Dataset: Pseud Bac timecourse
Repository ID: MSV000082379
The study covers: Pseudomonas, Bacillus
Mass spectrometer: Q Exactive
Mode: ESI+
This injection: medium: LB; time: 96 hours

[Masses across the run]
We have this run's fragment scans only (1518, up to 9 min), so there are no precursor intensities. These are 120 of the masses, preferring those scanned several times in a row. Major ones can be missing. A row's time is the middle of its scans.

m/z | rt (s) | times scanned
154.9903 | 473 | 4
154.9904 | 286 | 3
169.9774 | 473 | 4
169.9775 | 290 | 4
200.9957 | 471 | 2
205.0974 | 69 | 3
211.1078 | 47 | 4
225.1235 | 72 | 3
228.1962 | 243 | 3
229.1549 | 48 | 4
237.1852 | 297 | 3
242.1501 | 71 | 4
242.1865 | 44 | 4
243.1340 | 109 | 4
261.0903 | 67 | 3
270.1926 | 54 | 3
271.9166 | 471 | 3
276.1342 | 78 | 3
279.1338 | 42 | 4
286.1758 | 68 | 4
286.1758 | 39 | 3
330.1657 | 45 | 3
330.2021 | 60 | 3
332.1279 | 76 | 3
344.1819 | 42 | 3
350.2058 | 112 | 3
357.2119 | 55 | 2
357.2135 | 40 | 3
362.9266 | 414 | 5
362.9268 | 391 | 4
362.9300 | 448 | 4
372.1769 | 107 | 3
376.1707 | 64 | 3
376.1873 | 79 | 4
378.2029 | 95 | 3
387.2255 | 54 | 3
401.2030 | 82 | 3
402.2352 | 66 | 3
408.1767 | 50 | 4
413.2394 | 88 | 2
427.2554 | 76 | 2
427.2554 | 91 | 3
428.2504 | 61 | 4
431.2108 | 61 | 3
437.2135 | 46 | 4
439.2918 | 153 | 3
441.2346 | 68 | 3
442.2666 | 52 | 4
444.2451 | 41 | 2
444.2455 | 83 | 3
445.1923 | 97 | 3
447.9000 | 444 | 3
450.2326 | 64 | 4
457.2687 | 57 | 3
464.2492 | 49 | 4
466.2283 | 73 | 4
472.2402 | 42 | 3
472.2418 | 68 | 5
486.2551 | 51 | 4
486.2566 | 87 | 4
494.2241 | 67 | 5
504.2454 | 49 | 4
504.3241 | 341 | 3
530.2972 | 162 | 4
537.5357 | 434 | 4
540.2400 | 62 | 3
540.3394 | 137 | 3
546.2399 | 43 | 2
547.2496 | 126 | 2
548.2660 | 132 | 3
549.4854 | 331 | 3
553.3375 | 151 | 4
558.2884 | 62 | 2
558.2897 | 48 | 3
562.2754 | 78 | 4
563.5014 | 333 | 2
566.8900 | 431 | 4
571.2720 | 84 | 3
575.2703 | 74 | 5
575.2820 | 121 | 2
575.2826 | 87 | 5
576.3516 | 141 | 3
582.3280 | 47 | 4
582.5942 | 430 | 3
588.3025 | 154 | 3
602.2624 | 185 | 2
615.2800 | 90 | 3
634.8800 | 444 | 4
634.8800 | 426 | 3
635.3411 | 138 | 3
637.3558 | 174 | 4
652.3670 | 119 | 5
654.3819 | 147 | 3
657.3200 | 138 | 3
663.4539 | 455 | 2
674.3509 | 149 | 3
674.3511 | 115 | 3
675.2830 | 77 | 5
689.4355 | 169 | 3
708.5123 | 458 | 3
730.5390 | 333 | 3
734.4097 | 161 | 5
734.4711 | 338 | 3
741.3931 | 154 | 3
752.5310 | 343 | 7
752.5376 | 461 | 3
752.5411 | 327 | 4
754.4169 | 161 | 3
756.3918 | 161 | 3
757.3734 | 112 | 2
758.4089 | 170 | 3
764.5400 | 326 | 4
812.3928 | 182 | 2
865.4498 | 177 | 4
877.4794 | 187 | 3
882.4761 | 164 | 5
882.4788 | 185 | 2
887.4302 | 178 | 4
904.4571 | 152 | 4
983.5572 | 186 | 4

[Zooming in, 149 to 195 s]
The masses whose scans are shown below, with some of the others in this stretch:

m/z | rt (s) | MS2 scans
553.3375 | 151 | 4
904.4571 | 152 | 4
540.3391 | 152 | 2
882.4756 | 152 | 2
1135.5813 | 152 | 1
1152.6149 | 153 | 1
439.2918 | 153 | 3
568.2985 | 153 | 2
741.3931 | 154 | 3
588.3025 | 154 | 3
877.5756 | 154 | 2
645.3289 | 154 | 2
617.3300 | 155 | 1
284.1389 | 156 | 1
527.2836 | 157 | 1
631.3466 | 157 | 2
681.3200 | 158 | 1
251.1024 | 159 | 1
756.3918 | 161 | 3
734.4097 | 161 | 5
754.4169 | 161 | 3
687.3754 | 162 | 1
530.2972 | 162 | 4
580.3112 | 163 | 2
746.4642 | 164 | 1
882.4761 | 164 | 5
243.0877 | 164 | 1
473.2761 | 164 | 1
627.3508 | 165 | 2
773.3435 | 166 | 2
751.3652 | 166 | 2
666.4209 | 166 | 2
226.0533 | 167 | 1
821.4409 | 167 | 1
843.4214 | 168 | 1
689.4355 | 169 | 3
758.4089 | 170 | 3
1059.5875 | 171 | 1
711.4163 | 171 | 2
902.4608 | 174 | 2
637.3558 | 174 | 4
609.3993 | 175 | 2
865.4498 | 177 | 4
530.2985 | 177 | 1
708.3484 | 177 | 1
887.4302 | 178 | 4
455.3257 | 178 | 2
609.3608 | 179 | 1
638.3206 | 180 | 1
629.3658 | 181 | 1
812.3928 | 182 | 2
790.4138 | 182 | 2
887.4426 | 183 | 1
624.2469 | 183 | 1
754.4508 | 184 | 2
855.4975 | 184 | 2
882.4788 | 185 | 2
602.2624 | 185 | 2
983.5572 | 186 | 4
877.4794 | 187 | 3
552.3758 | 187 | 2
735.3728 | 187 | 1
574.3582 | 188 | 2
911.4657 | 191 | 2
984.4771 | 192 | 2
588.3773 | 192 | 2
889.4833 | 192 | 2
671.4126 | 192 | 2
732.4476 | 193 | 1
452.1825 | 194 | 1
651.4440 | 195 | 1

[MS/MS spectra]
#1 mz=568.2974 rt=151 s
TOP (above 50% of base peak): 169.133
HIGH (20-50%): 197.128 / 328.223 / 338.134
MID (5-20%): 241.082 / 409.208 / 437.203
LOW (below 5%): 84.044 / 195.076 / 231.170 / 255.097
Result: Ion C26H42N5O9+, likely [M+H]+ of C26H41N5O9; structure open. (p = 0.98). Class: Polypeptides.
Assigned peaks: 437.203 C20H29N4O7+ loss of C6H13NO2 | 409.208 C19H29N4O6+ loss of C7H13NO3 | 338.134 C15H20N3O6+ | 328.223 C16H30N3O4+ | 255.097 C11H15N2O5+ | 241.082 C10H13N2O5+ | 231.170 C11H23N2O3+ | 197.128 C10H17N2O2+ | 169.133 C9H17N2O+ | 84.044 C4H6NO+
Candidates for C26H41N5O9 [M+H]+, with the chance of each: CC(C)CC(NC(=O)C(NC(=O)C1CCCN1C(=O)C(CCC(=O)O)NC(=O)C1CCC(=O)N1)C(C)C)C(=O)O (in silico): 0.08 | CCC(C)C(NC(=O)C(NC(=O)C1CCCN1C(=O)C(CCC(=O)O)NC(=O)C1CCC(=O)N1)C(C)C)C(=O)O (in silico): 0.03 | not listed: 0.89

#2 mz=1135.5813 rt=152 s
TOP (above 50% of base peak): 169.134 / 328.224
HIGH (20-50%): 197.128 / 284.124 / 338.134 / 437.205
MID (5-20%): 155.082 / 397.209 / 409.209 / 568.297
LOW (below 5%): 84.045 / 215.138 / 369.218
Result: Small ions: 169.134 C9H17N2O+, 155.082 C7H11N2O2+.

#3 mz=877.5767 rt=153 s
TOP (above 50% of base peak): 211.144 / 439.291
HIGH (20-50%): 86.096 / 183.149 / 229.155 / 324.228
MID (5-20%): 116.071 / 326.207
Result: The ion is C44H77N8O10+. (p = 0.92).
Assigned peaks: 326.207 C16H28N3O4+ | 324.228 C17H30N3O3+ | 229.155 C11H21N2O3+ | 211.144 C11H19N2O2+ | 183.149 C10H19N2O+ | 116.071 C5H10NO2+ | 86.096 C5H12N+

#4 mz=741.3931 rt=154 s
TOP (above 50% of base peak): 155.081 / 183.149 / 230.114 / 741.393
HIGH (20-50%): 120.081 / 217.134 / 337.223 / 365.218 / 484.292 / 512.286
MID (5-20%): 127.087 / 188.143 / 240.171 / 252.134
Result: Ion C36H53N8O9+, likely [M+H]+ of C36H52N8O9; structure open. (p = 0.85).
Assigned peaks: 741.393 C36H53N8O9+ precursor | 252.134 C12H18N3O3+ | 240.171 C12H22N3O2+ | 230.114 C9H16N3O4+ | 217.134 C13H17N2O+ | 188.143 C13H18N+ | 183.149 C10H19N2O+ | 155.081 C7H11N2O2+ | 127.087 C6H11N2O+ | 120.081 C8H10N+
Candidates for C36H52N8O9 [M+H]+, with the chance of each: CCC(C)C(NC(=O)C1CCCN1C(=O)CNC(=O)C1CCCN1C(=O)C(N)Cc1ccccc1)C(=O)N1CCCC1C(=O)NC(CC(N)=O)C(=O)O: 0.47 | not listed: 0.53

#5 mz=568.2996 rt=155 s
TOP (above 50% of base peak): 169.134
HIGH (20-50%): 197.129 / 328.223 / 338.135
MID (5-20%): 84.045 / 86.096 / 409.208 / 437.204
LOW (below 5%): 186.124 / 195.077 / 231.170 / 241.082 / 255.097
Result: Ion C26H42N5O9+, likely [M+H]+ of C26H41N5O9; structure open. (p = 0.98). Class: Polypeptides.
Assigned peaks: 437.204 C20H29N4O7+ loss of C6H13NO2 | 409.208 C19H29N4O6+ loss of C7H13NO3 | 338.135 C15H20N3O6+ | 328.223 C16H30N3O4+ | 255.097 C11H15N2O5+ | 241.082 C10H13N2O5+ | 197.129 C10H17N2O2+ | 169.134 C9H17N2O+ | 86.096 C5H12N+ | 84.045 C4H6NO+
Candidates for C26H41N5O9 [M+H]+, with the chance of each: CC(C)CC(NC(=O)C(NC(=O)C1CCCN1C(=O)C(CCC(=O)O)NC(=O)C1CCC(=O)N1)C(C)C)C(=O)O (in silico): 0.08 | CCC(C)C(NC(=O)C(NC(=O)C1CCCN1C(=O)C(CCC(=O)O)NC(=O)C1CCC(=O)N1)C(C)C)C(=O)O (in silico): 0.03 | not listed: 0.89

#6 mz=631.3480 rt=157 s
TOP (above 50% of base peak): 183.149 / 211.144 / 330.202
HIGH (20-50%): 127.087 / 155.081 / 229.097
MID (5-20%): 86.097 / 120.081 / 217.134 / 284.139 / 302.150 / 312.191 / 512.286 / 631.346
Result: Ion C31H47N6O8+, likely [M+H]+ of C31H46N6O8; structure open. (p = 0.97).
Assigned peaks: 631.346 C31H47N6O8+ precursor | 512.286 C27H38N5O5+ loss of C4H9NO3 | 330.202 C15H28N3O5+ | 302.150 C16H20N3O3+ | 284.139 C16H18N3O2+ | 229.097 C13H13N2O2+ | 217.134 C13H17N2O+ | 211.144 C11H19N2O2+ | 183.149 C10H19N2O+ | 155.081 C7H11N2O2+ | 127.087 C6H11N2O+ | 120.081 C8H10N+ | 86.097 C5H12N+

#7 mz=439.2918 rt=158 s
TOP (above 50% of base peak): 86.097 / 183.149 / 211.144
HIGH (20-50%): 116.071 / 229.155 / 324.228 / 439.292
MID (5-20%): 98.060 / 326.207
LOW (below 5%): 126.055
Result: Ion C22H39N4O5+, likely [M+H]+ of C22H38N4O5; structure open. (p = 1.00).
Assigned peaks: 439.292 C22H39N4O5+ precursor | 326.207 C16H28N3O4+ loss of C6H11NO | 324.228 C17H30N3O3+ loss of C5H9NO2 | 229.155 C11H21N2O3+ | 211.144 C11H19N2O2+ | 183.149 C10H19N2O+ | 126.055 C6H8NO2+ | 116.071 C5H10NO2+ | 98.060 C5H8NO+ | 86.097 C5H12N+
Candidates for C22H38N4O5 [M+H]+, with the chance of each: CC(C)CC(N)C(=O)N1CCCC1C(=O)NC(CC(C)C)C(=O)N1CCCC1C(=O)O (in silico): 0.07 | CCC(C)C(N)C(=O)N1CCCC1C(=O)NC(CC(C)C)C(=O)N1CCCC1C(=O)O (in silico): 0.04 | CCC(C)C(NC(=O)C1CCCN1C(=O)C(N)CC(C)C)C(=O)N1CCCC1C(=O)O (in silico): 0.03 | not listed: 0.86

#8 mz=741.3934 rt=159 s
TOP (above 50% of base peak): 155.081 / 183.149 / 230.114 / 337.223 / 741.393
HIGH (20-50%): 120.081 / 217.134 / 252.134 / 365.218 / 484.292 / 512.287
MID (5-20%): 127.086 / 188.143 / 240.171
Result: Ion C36H53N8O9+, likely [M+H]+ of C36H52N8O9; structure open. (p = 0.85).
Assigned peaks: 741.393 C36H53N8O9+ precursor | 252.134 C12H18N3O3+ | 240.171 C12H22N3O2+ | 230.114 C9H16N3O4+ | 217.134 C13H17N2O+ | 188.143 C13H18N+ | 183.149 C10H19N2O+ | 155.081 C7H11N2O2+ | 127.086 C6H11N2O+ | 120.081 C8H10N+
Candidates for C36H52N8O9 [M+H]+, with the chance of each: CCC(C)C(NC(=O)C1CCCN1C(=O)CNC(=O)C1CCCN1C(=O)C(N)Cc1ccccc1)C(=O)N1CCCC1C(=O)NC(CC(N)=O)C(=O)O: 0.47 | not listed: 0.53

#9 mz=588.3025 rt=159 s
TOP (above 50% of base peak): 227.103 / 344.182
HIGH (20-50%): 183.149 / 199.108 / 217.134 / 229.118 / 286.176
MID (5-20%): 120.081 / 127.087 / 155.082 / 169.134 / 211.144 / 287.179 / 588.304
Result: Ion C29H42N5O8+, likely [M+H]+ of C29H41N5O8; structure open. (p = 0.77).
Assigned peaks: 588.304 C29H42N5O8+ precursor | 344.182 C15H26N3O6+ | 287.179 C22H23+ | 286.176 C13H24N3O4+ | 229.118 C10H17N2O4+ | 227.103 C10H15N2O4+ | 217.134 C13H17N2O+ | 211.144 C11H19N2O2+ | 199.108 C9H15N2O3+ | 183.149 C10H19N2O+ | 169.134 C9H17N2O+ | 155.082 C7H11N2O2+ | 127.087 C6H11N2O+ | 120.081 C8H10N+
Candidates for C29H41N5O8 [M+H]+, with the chance of each: CC(C)C(NC(=O)C(CCC(=O)O)NC(=O)C1CCCN1C(=O)C(Cc1ccccc1)NC(=O)C1CCCN1)C(=O)O (in silico): 0.22 | not listed: 0.78

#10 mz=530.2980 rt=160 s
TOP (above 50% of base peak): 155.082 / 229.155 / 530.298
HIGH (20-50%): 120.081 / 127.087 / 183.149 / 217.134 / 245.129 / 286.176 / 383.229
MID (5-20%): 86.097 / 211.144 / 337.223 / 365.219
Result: Ion C27H40N5O6+, likely [M+H]+ of C27H39N5O6; structure open. (p = 0.97). Class: Polypeptides.
Assigned peaks: 530.298 C27H40N5O6+ precursor | 383.229 C18H31N4O5+ loss of C9H9NO | 365.219 C18H29N4O4+ loss of C9H11NO2 | 337.223 C17H29N4O3+ loss of C10H11NO3 | 286.176 C13H24N3O4+ | 245.129 C14H17N2O2+ | 229.155 C11H21N2O3+ | 217.134 C13H17N2O+ | 211.144 C11H19N2O2+ | 183.149 C10H19N2O+ | 155.082 C7H11N2O2+ | 127.087 C6H11N2O+ | 120.081 C8H10N+ | 86.097 C5H12N+

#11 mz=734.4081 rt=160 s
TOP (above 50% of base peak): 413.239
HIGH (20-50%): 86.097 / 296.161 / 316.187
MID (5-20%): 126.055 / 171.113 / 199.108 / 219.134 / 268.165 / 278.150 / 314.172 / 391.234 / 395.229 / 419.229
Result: Ion formula probably C35H56N7O10+. (p = 0.55).
Assigned peaks: 316.187 C14H26N3O5+ | 296.161 C14H22N3O4+ | 278.150 C14H20N3O3+ | 268.165 C13H22N3O3+ | 219.134 C9H19N2O4+ | 199.108 C9H15N2O3+ | 171.113 C8H15N2O2+ | 126.055 C6H8NO2+ | 86.097 C5H12N+

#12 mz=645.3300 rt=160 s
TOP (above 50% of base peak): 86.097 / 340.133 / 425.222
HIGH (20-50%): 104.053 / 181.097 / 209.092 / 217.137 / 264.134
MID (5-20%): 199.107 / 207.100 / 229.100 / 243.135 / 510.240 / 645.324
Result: Ion C28H49N6O9S+, likely [M+H]+ of C28H48N6O9S; structure open. (p = 0.93). Class: Polypeptides.
Assigned peaks: 645.324 C28H49N6O9S+ precursor | 510.240 C23H36N5O6S+ loss of C5H13NO3 | 264.134 C13H18N3O3+ | 243.135 C11H19N2O4+ | 229.100 C10H17N2O2S+ | 217.137 C10H21N2OS+ | 209.092 C10H13N2O3+ | 207.100 C8H11N6O+ | 199.107 C9H15N2O3+ | 181.097 C9H13N2O2+ | 104.053 C4H10NS+ | 86.097 C5H12N+

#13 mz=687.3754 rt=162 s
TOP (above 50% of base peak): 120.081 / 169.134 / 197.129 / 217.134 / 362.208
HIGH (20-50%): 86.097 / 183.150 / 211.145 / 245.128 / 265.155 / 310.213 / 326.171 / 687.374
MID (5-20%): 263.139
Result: Small ions: 169.134 C9H17N2O+, 120.081 C8H10N+, 86.097 C5H12N+. Often a marker: 120.081 (phenylalanine immonium), 86.097 (leucine or isoleucine immonium); isomers are possible.

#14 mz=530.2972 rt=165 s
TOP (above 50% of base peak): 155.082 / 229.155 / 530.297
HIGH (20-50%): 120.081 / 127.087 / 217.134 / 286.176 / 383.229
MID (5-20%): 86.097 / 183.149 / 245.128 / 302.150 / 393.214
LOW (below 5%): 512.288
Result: Ion C27H40N5O6+, likely [M+H]+ of C27H39N5O6; structure open. (p = 0.99). Class: Polypeptides.
Assigned peaks: 530.297 C27H40N5O6+ precursor | 512.288 C27H38N5O5+ loss of H2O | 393.214 C19H29N4O5+ loss of C8H11NO | 383.229 C18H31N4O5+ loss of C9H9NO | 302.150 C16H20N3O3+ | 286.176 C13H24N3O4+ | 245.128 C14H17N2O2+ | 229.155 C11H21N2O3+ | 217.134 C13H17N2O+ | 183.149 C10H19N2O+ | 155.082 C7H11N2O2+ | 127.087 C6H11N2O+ | 120.081 C8H10N+ | 86.097 C5H12N+

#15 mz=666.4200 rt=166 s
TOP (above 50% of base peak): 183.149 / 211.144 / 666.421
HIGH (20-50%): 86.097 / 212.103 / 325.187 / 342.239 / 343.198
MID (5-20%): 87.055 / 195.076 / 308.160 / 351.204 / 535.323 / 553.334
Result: Ion C32H56N7O8+, likely [M+H]+ of C32H55N7O8; structure open. (p = 0.81).
Assigned peaks: 666.421 C32H56N7O8+ precursor | 553.334 C26H45N6O7+ loss of C6H11NO | 535.323 C26H43N6O6+ loss of C6H13NO2 | 343.198 C15H27N4O5+ | 308.160 C15H22N3O4+ | 212.103 C9H14N3O3+ | 211.144 C11H19N2O2+ | 195.076 C9H11N2O3+ | 183.149 C10H19N2O+ | 87.055 C3H7N2O+ | 86.097 C5H12N+

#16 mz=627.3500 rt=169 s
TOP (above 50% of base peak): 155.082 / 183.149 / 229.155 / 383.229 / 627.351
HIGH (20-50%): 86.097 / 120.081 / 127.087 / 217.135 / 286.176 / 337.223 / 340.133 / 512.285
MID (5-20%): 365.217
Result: Ion C32H47N6O7+, likely [M+H]+ of C32H46N6O7; structure open. (p = 0.97). Class: Polypeptides.
Assigned peaks: 627.351 C32H47N6O7+ precursor | 383.229 C18H31N4O5+ | 365.217 C18H29N4O4+ | 340.133 C23H18NO2+ | 286.176 C13H24N3O4+ | 229.155 C11H21N2O3+ | 183.149 C10H19N2O+ | 155.082 C7H11N2O2+ | 127.087 C6H11N2O+ | 120.081 C8H10N+ | 86.097 C5H12N+
Candidates for C32H46N6O7 [M+H]+, with the chance of each: Isoleucine, L-prolyl-phenylalanyl-prolylglycyl-prolyl-, CCC(C)C(NC(=O)C1CCCN1C(=O)CNC(=O)C1CCCN1C(=O)C(Cc1ccccc1)NC(=O)C1CCCN1)C(=O)O: 0.14 | CC(C)CC(NC(=O)C1CCCN1C(=O)CNC(=O)C1CCCN1C(=O)C(N)Cc1ccccc1)C(=O)N1CCCC1C(=O)O (in silico): 0.05 | CCC(C)C(NC(=O)C1CCCN1C(=O)CNC(=O)C1CCCN1C(=O)C(N)Cc1ccccc1)C(=O)N1CCCC1C(=O)O (in silico): 0.03 | not listed: 0.78

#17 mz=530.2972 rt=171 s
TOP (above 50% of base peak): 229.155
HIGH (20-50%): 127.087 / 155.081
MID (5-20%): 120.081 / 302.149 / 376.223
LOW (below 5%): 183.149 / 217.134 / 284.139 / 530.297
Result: Ion C27H40N5O6+, likely [M+H]+ of C27H39N5O6; structure open. (p = 0.98). Class: Polypeptides.
Assigned peaks: 530.297 C27H40N5O6+ precursor | 376.223 C20H30N3O4+ loss of C7H10N2O2 | 302.149 C16H20N3O3+ | 229.155 C11H21N2O3+ | 155.081 C7H11N2O2+ | 127.087 C6H11N2O+ | 120.081 C8H10N+
Candidates for C27H39N5O6 [M+H]+, with the chance of each: CCC(C)C(NC(=O)C1CCCN1C(=O)C(Cc1ccccc1)NC(=O)C1CCCN1C(=O)CN)C(=O)O: 0.49 | CC(C)CC(NC(=O)C1CCCN1C(=O)C(Cc1ccccc1)NC(=O)C1CCCN1C(=O)CN)C(=O)O: 0.21 | not listed: 0.30

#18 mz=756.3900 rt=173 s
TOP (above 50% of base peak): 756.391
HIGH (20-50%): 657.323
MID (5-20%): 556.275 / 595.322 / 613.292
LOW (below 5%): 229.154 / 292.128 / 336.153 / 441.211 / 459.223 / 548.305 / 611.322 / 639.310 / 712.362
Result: Formula only (level 4): ion C41H51FN7O6+; adduct uncertain.
Assigned peaks: 756.391 C41H51FN7O6+ precursor | 712.362 C39H47FN7O5+ loss of C2H4O | 613.292 C34H38FN6O4+ loss of C7H13NO2 | 556.275 C34H37FN2O4+• | 229.154 C11H21N2O3+

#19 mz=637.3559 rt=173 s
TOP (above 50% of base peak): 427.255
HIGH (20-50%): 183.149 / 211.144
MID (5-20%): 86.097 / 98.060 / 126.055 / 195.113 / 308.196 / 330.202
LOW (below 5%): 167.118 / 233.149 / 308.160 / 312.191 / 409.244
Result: Ion C30H49N6O9+, likely [M+H]+ of C30H48N6O9; structure open. (p = 0.97). Class: Polypeptides.
Assigned peaks: 427.255 C20H35N4O6+ | 330.202 C15H28N3O5+ | 312.191 C15H26N3O4+ | 308.196 C16H26N3O3+ | 233.149 C10H21N2O4+ | 211.144 C11H19N2O2+ | 195.113 C10H15N2O2+ | 183.149 C10H19N2O+ | 126.055 C6H8NO2+ | 98.060 C5H8NO+ | 86.097 C5H12N+
Candidates for C30H48N6O9 [M+H]+, with the chance of each: CCC(C)C(NC(=O)C1CCCN1C(=O)C1CCCN1C(=O)C(NC(=O)C1CCC(=O)N1)C(C)C)C(=O)NC(C(=O)O)C(C)O (in silico): 0.07 | CC(C)CC(NC(=O)C1CCCN1C(=O)C1CCCN1C(=O)C(NC(=O)C1CCC(=O)N1)C(C)C)C(=O)NC(C(=O)O)C(C)O (in silico): 0.07 | not listed: 0.86

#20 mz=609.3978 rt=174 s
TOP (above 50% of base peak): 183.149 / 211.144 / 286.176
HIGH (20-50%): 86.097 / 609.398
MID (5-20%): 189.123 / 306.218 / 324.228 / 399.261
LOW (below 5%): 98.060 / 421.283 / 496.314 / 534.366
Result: Ion C30H53N6O7+, likely [M+H]+ of C30H52N6O7; structure open. (p = 0.95). Class: Polypeptides.
Assigned peaks: 609.398 C30H53N6O7+ precursor | 399.261 C19H35N4O5+ | 324.228 C17H30N3O3+ | 306.218 C17H28N3O2+ | 286.176 C13H24N3O4+ | 211.144 C11H19N2O2+ | 189.123 C8H17N2O3+ | 183.149 C10H19N2O+ | 98.060 C5H8NO+ | 86.097 C5H12N+

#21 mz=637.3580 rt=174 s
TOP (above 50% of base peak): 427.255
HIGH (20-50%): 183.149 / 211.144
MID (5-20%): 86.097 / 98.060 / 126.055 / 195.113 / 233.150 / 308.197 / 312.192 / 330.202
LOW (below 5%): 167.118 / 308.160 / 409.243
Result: Ion C30H49N6O9+, likely [M+H]+ of C30H48N6O9; structure open. (p = 0.97). Class: Polypeptides.
Assigned peaks: 427.255 C20H35N4O6+ | 330.202 C15H28N3O5+ | 312.192 C15H26N3O4+ | 308.197 C16H26N3O3+ | 308.160 C15H22N3O4+ | 233.150 C10H21N2O4+ | 211.144 C11H19N2O2+ | 195.113 C10H15N2O2+ | 183.149 C10H19N2O+ | 167.118 C9H15N2O+ | 126.055 C6H8NO2+ | 98.060 C5H8NO+ | 86.097 C5H12N+
Candidates for C30H48N6O9 [M+H]+, with the chance of each: CCC(C)C(NC(=O)C1CCCN1C(=O)C1CCCN1C(=O)C(NC(=O)C1CCC(=O)N1)C(C)C)C(=O)NC(C(=O)O)C(C)O (in silico): 0.07 | CC(C)CC(NC(=O)C1CCCN1C(=O)C1CCCN1C(=O)C(NC(=O)C1CCC(=O)N1)C(C)C)C(=O)NC(C(=O)O)C(C)O (in silico): 0.07 | not listed: 0.86

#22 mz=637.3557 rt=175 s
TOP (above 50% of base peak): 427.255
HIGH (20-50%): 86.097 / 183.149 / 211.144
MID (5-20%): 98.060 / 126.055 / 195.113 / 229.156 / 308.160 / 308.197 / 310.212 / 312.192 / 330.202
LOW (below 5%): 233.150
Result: Ion C30H49N6O9+, likely [M+H]+ of C30H48N6O9; structure open. (p = 0.97). Class: Polypeptides.
Assigned peaks: 427.255 C20H35N4O6+ | 330.202 C15H28N3O5+ | 312.192 C15H26N3O4+ | 310.212 C16H28N3O3+ | 308.197 C16H26N3O3+ | 308.160 C15H22N3O4+ | 233.150 C10H21N2O4+ | 229.156 C11H21N2O3+ | 211.144 C11H19N2O2+ | 195.113 C10H15N2O2+ | 183.149 C10H19N2O+ | 126.055 C6H8NO2+ | 98.060 C5H8NO+ | 86.097 C5H12N+
Candidates for C30H48N6O9 [M+H]+, with the chance of each: CCC(C)C(NC(=O)C1CCCN1C(=O)C1CCCN1C(=O)C(NC(=O)C1CCC(=O)N1)C(C)C)C(=O)NC(C(=O)O)C(C)O (in silico): 0.07 | CC(C)CC(NC(=O)C1CCCN1C(=O)C1CCCN1C(=O)C(NC(=O)C1CCC(=O)N1)C(C)C)C(=O)NC(C(=O)O)C(C)O (in silico): 0.07 | not listed: 0.86

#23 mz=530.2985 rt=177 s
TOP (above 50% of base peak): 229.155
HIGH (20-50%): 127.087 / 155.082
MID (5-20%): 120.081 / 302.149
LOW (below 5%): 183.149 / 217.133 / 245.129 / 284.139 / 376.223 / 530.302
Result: Ion C27H40N5O6+, likely [M+H]+ of C27H39N5O6; structure open. (p = 0.98). Class: Polypeptides.
Assigned peaks: 530.302 C27H40N5O6+ precursor | 302.149 C16H20N3O3+ | 229.155 C11H21N2O3+ | 183.149 C10H19N2O+ | 155.082 C7H11N2O2+ | 127.087 C6H11N2O+ | 120.081 C8H10N+
Candidates for C27H39N5O6 [M+H]+, with the chance of each: CCC(C)C(NC(=O)C1CCCN1C(=O)C(Cc1ccccc1)NC(=O)C1CCCN1C(=O)CN)C(=O)O: 0.49 | CC(C)CC(NC(=O)C1CCCN1C(=O)C(Cc1ccccc1)NC(=O)C1CCCN1C(=O)CN)C(=O)O: 0.21 | not listed: 0.30

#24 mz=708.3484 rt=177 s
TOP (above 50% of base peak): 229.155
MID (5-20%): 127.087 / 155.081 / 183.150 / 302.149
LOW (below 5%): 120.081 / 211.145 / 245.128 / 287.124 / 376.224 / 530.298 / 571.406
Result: Small ions: 155.081 C7H11N2O2+, 127.087 C6H11N2O+.

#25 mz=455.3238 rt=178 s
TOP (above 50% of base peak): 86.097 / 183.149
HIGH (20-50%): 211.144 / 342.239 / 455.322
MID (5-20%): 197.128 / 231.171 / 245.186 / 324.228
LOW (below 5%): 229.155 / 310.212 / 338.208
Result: Ion C23H43N4O5+, likely [M+H]+ of C23H42N4O5; structure open. (p = 0.97).
Assigned peaks: 455.322 C23H43N4O5+ precursor | 342.239 C17H32N3O4+ loss of C6H11NO | 324.228 C17H30N3O3+ loss of C6H13NO2 | 310.212 C16H28N3O3+ loss of C7H15NO2 | 245.186 C12H25N2O3+ | 231.171 C11H23N2O3+ | 211.144 C11H19N2O2+ | 197.128 C10H17N2O2+ | 183.149 C10H19N2O+ | 86.097 C5H12N+
Candidates for C23H42N4O5 [M+H]+, with the chance of each: CC(C)CC(N)C(=O)N1CCCC1C(=O)NC(CC(C)C)C(=O)NC(CC(C)C)C(=O)O: 0.09 | CCC(C)C(N)C(=O)N1CCCC1C(=O)NC(C(=O)NC(C(=O)O)C(C)CC)C(C)CC (in silico): 0.04 | not listed: 0.87

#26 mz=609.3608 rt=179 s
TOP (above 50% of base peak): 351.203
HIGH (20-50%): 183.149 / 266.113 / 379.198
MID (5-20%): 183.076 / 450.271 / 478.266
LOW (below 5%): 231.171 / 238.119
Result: Ion C29H49N6O8+, likely [M+H]+ of C29H48N6O8; structure open. (p = 0.86).
Assigned peaks: 478.266 C23H36N5O6+ loss of C6H13NO2 | 450.271 C22H36N5O5+ loss of C7H13NO3 | 379.198 C18H27N4O5+ | 266.113 C12H16N3O4+ | 238.119 C11H16N3O3+ | 183.149 C10H19N2O+ | 183.076 C8H11N2O3+

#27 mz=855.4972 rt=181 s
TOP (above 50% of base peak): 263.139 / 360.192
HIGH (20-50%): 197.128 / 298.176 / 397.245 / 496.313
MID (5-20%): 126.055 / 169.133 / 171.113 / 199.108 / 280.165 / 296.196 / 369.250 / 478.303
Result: [M+H]+ of C43H66N8O10; a weak lead is CC(C)C(NC(=O)C(NC(=O)C1CCCN1C(=O)C(N)C(C)O)C(C)C)C(=O)NC(C(=O)N1CCCC1C(=O)N1CCCC1C(=O)NC(Cc1ccccc1)C(=O)O)C(C)C or something close to it. (p = 0.64). Class: Polypeptides.
Assigned peaks: 360.192 C19H26N3O4+ | 298.176 C14H24N3O4+ | 296.196 C15H26N3O3+ | 280.165 C14H22N3O3+ | 263.139 C14H19N2O3+ | 199.108 C9H15N2O3+ | 197.128 C10H17N2O2+ | 171.113 C8H15N2O2+ | 169.133 C9H17N2O+ | 126.055 C6H8NO2+

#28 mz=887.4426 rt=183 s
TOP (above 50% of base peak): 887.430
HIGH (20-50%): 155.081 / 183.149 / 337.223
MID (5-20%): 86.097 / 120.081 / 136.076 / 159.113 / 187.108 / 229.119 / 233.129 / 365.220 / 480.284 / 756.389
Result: Small ions: 159.113 C7H15N2O2+, 155.081 C7H11N2O2+, 136.076 C8H10NO+, 120.081 C8H10N+, 86.097 C5H12N+. Often a marker: 136.076 (tyrosine immonium), 120.081 (phenylalanine immonium), 86.097 (leucine or isoleucine immonium); isomers are possible.

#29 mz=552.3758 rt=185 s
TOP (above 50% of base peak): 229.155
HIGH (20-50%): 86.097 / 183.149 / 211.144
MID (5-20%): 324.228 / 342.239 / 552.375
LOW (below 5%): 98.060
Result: Ion C28H50N5O6+, likely [M+H]+ of C28H49N5O6; structure open. (p = 1.00).
Assigned peaks: 552.375 C28H50N5O6+ precursor | 342.239 C17H32N3O4+ | 324.228 C17H30N3O3+ | 229.155 C11H21N2O3+ | 211.144 C11H19N2O2+ | 183.149 C10H19N2O+ | 86.097 C5H12N+
Candidates for C28H49N5O6 [M+H]+, with the chance of each: CC(C)CC(N)C(=O)N1CCCC1C(=O)NC(CC(C)C)C(=O)N1CCCC1C(=O)NC(CC(C)C)C(=O)O: 0.33 | CCC(C)C(N)C(=O)N1CCCC1C(=O)NC(C(=O)N1CCCC1C(=O)NC(C(=O)O)C(C)CC)C(C)CC (in silico): 0.10 | not listed: 0.57

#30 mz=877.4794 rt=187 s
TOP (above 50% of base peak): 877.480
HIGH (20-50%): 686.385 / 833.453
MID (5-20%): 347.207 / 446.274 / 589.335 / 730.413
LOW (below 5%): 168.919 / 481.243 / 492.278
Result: Comes out with scan 27, and together they fit one molecule, C43H66N8O10, as [M+H]+ there and [M+Na]+ here. So this ion is probably C43H66N8NaO10+.
Assigned peaks: 877.480 C43H66N8NaO10+ precursor | 833.453 C41H62N8NaO9+ loss of C2H4O | 686.385 C32H53N7NaO8+ loss of C11H13NO2
Candidates for C43H66N8O10 [M+Na]+, with the chance of each: CC(C)C(NC(=O)C(NC(=O)C1CCCN1C(=O)C(N)C(C)O)C(C)C)C(=O)NC(C(=O)N1CCCC1C(=O)N1CCCC1C(=O)NC(Cc1ccccc1)C(=O)O)C(C)C: 0.48 | not listed: 0.52

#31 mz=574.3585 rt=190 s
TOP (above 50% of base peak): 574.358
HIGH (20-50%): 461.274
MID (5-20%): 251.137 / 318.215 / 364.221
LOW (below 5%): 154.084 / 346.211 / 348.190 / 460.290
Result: Comes out with scan 29, and together they fit one molecule, C28H49N5O6, as [M+H]+ there and [M+Na]+ here. So this ion is probably C28H49N5NaO6+.
Assigned peaks: 574.358 C28H49N5NaO6+ precursor | 461.274 C22H38N4NaO5+ loss of C6H11NO | 460.290 C22H39N5NaO4+ loss of C6H10O2 | 364.221 C17H31N3NaO4+ | 348.190 C16H27N3NaO4+ | 251.137 C11H20N2NaO3+
Candidates for C28H49N5O6 [M+Na]+, with the chance of each: CCC(C)C(N)C(=O)N1CCCC1C(=O)NC(C(=O)N1CCCC1C(=O)NC(C(=O)O)C(C)CC)C(C)CC (in silico): 0.14 | CC(C)CC(N)C(=O)N1CCCC1C(=O)NC(CC(C)C)C(=O)N1CCCC1C(=O)NC(CC(C)C)C(=O)O: 0.07 | not listed: 0.79

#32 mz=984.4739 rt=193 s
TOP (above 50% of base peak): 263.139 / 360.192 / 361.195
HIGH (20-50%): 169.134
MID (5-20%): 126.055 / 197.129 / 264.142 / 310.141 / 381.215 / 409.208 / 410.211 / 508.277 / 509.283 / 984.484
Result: Small ions: 169.134 C9H17N2O+, 126.055 C6H8NO2+.

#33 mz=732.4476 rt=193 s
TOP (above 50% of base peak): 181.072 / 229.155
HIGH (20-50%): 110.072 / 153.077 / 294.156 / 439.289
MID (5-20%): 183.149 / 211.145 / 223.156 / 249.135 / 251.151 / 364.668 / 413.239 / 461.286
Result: Small ions: 153.077 C6H9N4O+, 110.072 C5H8N3+. Often a marker: 110.072 (histidine immonium); isomers are possible.

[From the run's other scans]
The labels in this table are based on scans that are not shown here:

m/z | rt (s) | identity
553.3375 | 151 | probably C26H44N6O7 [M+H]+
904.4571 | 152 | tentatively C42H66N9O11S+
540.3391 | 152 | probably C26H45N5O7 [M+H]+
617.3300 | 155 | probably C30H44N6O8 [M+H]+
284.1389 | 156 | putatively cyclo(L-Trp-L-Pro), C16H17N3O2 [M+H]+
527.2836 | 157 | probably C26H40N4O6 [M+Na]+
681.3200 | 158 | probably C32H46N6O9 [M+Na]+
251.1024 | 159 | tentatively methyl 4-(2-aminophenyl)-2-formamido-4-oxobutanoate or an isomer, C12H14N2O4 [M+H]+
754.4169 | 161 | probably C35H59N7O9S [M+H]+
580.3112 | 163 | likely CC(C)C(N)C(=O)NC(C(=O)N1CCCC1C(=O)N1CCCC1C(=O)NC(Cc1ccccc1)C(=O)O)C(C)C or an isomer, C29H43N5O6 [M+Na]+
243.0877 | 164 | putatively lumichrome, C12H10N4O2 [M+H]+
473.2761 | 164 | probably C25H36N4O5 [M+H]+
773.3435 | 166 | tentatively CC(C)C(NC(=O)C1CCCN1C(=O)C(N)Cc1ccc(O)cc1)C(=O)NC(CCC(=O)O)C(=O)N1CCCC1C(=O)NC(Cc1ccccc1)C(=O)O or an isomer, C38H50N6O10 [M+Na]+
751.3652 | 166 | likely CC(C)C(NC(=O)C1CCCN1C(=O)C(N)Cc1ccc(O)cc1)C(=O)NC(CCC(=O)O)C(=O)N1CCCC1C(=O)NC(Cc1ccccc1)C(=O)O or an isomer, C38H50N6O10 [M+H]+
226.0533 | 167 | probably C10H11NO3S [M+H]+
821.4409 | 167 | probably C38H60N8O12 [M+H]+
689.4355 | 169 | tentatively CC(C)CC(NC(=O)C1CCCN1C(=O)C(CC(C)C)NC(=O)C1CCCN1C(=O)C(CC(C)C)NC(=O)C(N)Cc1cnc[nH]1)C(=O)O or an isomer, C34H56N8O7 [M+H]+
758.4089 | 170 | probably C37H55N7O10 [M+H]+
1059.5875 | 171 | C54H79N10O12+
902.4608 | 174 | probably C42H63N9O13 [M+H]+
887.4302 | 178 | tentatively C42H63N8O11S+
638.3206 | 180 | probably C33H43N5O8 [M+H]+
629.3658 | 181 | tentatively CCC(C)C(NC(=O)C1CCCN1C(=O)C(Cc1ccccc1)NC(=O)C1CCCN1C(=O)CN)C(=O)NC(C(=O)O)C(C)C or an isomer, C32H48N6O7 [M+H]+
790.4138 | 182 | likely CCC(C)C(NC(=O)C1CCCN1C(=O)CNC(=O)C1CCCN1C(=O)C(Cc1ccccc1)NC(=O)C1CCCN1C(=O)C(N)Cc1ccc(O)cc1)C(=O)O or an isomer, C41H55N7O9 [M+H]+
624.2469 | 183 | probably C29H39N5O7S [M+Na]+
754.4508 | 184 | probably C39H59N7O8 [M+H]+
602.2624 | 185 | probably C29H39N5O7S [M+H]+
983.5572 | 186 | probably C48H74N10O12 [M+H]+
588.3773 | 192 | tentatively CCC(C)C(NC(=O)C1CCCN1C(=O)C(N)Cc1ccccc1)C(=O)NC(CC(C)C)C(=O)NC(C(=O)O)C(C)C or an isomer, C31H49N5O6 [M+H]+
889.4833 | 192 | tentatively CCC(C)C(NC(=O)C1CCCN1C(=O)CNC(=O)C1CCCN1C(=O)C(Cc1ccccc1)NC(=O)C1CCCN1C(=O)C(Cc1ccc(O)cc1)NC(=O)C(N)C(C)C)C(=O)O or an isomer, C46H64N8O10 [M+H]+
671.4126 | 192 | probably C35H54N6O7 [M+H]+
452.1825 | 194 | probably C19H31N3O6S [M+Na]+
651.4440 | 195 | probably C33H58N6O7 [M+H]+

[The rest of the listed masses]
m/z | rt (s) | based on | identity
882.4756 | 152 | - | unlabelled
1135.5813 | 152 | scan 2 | unlabelled
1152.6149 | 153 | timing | probably [2M+NH4]+ of the molecule that gives 568.2985 (C26H41N5O9)
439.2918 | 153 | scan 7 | probably C22H38N4O5 [M+H]+
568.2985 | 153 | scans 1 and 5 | probably C26H41N5O9 [M+H]+
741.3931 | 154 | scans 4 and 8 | probably C36H52N8O9 [M+H]+
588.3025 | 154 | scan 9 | probably C29H41N5O8 [M+H]+
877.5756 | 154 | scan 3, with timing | probably [2M+H]+ of the molecule that gives 439.2918 (C22H38N4O5)
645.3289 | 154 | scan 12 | probably C28H48N6O9S [M+H]+
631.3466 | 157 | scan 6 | probably C31H46N6O8 [M+H]+
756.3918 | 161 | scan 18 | C41H51FN7O6+
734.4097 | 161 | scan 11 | tentatively C35H56N7O10+
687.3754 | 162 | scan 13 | unlabelled
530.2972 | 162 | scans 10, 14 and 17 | probably C27H39N5O6 [M+H]+
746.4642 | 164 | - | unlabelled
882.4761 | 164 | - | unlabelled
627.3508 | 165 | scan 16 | probably C32H46N6O7 [M+H]+
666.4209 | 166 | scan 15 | probably C32H55N7O8 [M+H]+
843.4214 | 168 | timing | probably [M+Na]+ of the molecule that gives 821.4409 (C38H60N8O12)
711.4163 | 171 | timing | probably [M+Na]+ of the molecule that gives 689.4355 (C34H56N8O7)
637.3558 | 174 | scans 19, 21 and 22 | probably C30H48N6O9 [M+H]+
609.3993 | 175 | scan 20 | probably C30H52N6O7 [M+H]+
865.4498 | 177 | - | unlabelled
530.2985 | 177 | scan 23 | probably C27H39N5O6 [M+H]+
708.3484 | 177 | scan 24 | unlabelled
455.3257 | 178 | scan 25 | probably C23H42N4O5 [M+H]+
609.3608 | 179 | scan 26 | probably C29H48N6O8 [M+H]+
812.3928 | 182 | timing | probably [M+Na]+ of the molecule that gives 790.4138 (C41H55N7O9)
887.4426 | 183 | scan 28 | unlabelled
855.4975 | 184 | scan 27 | tentatively CC(C)C(NC(=O)C(NC(=O)C1CCCN1C(=O)C(N)C(C)O)C(C)C)C(=O)NC(C(=O)N1CCCC1C(=O)N1CCCC1C(=O)NC(Cc1ccccc1)C(=O)O)C(C)C or an isomer, C43H66N8O10 [M+H]+
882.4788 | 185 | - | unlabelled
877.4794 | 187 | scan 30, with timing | probably [M+Na]+ of the molecule that gives 855.4975 (C43H66N8O10)
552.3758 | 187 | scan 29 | probably C28H49N5O6 [M+H]+
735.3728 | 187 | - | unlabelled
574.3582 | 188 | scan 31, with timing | probably [M+Na]+ of the molecule that gives 552.3758 (C28H49N5O6)
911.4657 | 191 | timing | probably [M+Na]+ of the molecule that gives 889.4833 (C46H64N8O10)
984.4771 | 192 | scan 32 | unlabelled
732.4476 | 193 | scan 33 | unlabelled

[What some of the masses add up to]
- At 153 s, 2 masses probably come from one molecule, C22H38N4O5: 439.2918 [M+H]+ and 877.5756 [2M+H]+.
- At 153 s, 2 masses probably come from one molecule, C26H41N5O9: 568.2985 [M+H]+ and 1152.6149 [2M+NH4]+.
- At 167 s, 2 masses probably come from one molecule, C38H60N8O12: 821.4409 [M+H]+ and 843.4214 [M+Na]+.
- At 169 s, 2 masses probably come from one molecule, tentatively CC(C)CC(NC(=O)C1CCCN1C(=O)C(CC(C)C)NC(=O)C1CCCN1C(=O)C(CC(C)C)NC(=O)C(N)Cc1cnc[nH]1)C(=O)O or an isomer (C34H56N8O7): 689.4355 [M+H]+ and 711.4163 [M+Na]+.
- At 182 s, 2 masses probably come from one molecule, likely CCC(C)C(NC(=O)C1CCCN1C(=O)CNC(=O)C1CCCN1C(=O)C(Cc1ccccc1)NC(=O)C1CCCN1C(=O)C(N)Cc1ccc(O)cc1)C(=O)O or an isomer (C41H55N7O9): 790.4138 [M+H]+ and 812.3928 [M+Na]+.
- At 184 s, 2 masses probably come from one molecule, tentatively CC(C)C(NC(=O)C(NC(=O)C1CCCN1C(=O)C(N)C(C)O)C(C)C)C(=O)NC(C(=O)N1CCCC1C(=O)N1CCCC1C(=O)NC(Cc1ccccc1)C(=O)O)C(C)C or an isomer (C43H66N8O10): 855.4975 [M+H]+ and 877.4794 [M+Na]+.
- At 187 s, 2 masses probably come from one molecule, C28H49N5O6: 552.3758 [M+H]+ and 574.3582 [M+Na]+.
- At 192 s, 2 masses probably come from one molecule, tentatively CCC(C)C(NC(=O)C1CCCN1C(=O)CNC(=O)C1CCCN1C(=O)C(Cc1ccccc1)NC(=O)C1CCCN1C(=O)C(Cc1ccc(O)cc1)NC(=O)C(N)C(C)C)C(=O)O or an isomer (C46H64N8O10): 889.4833 [M+H]+ and 911.4657 [M+Na]+.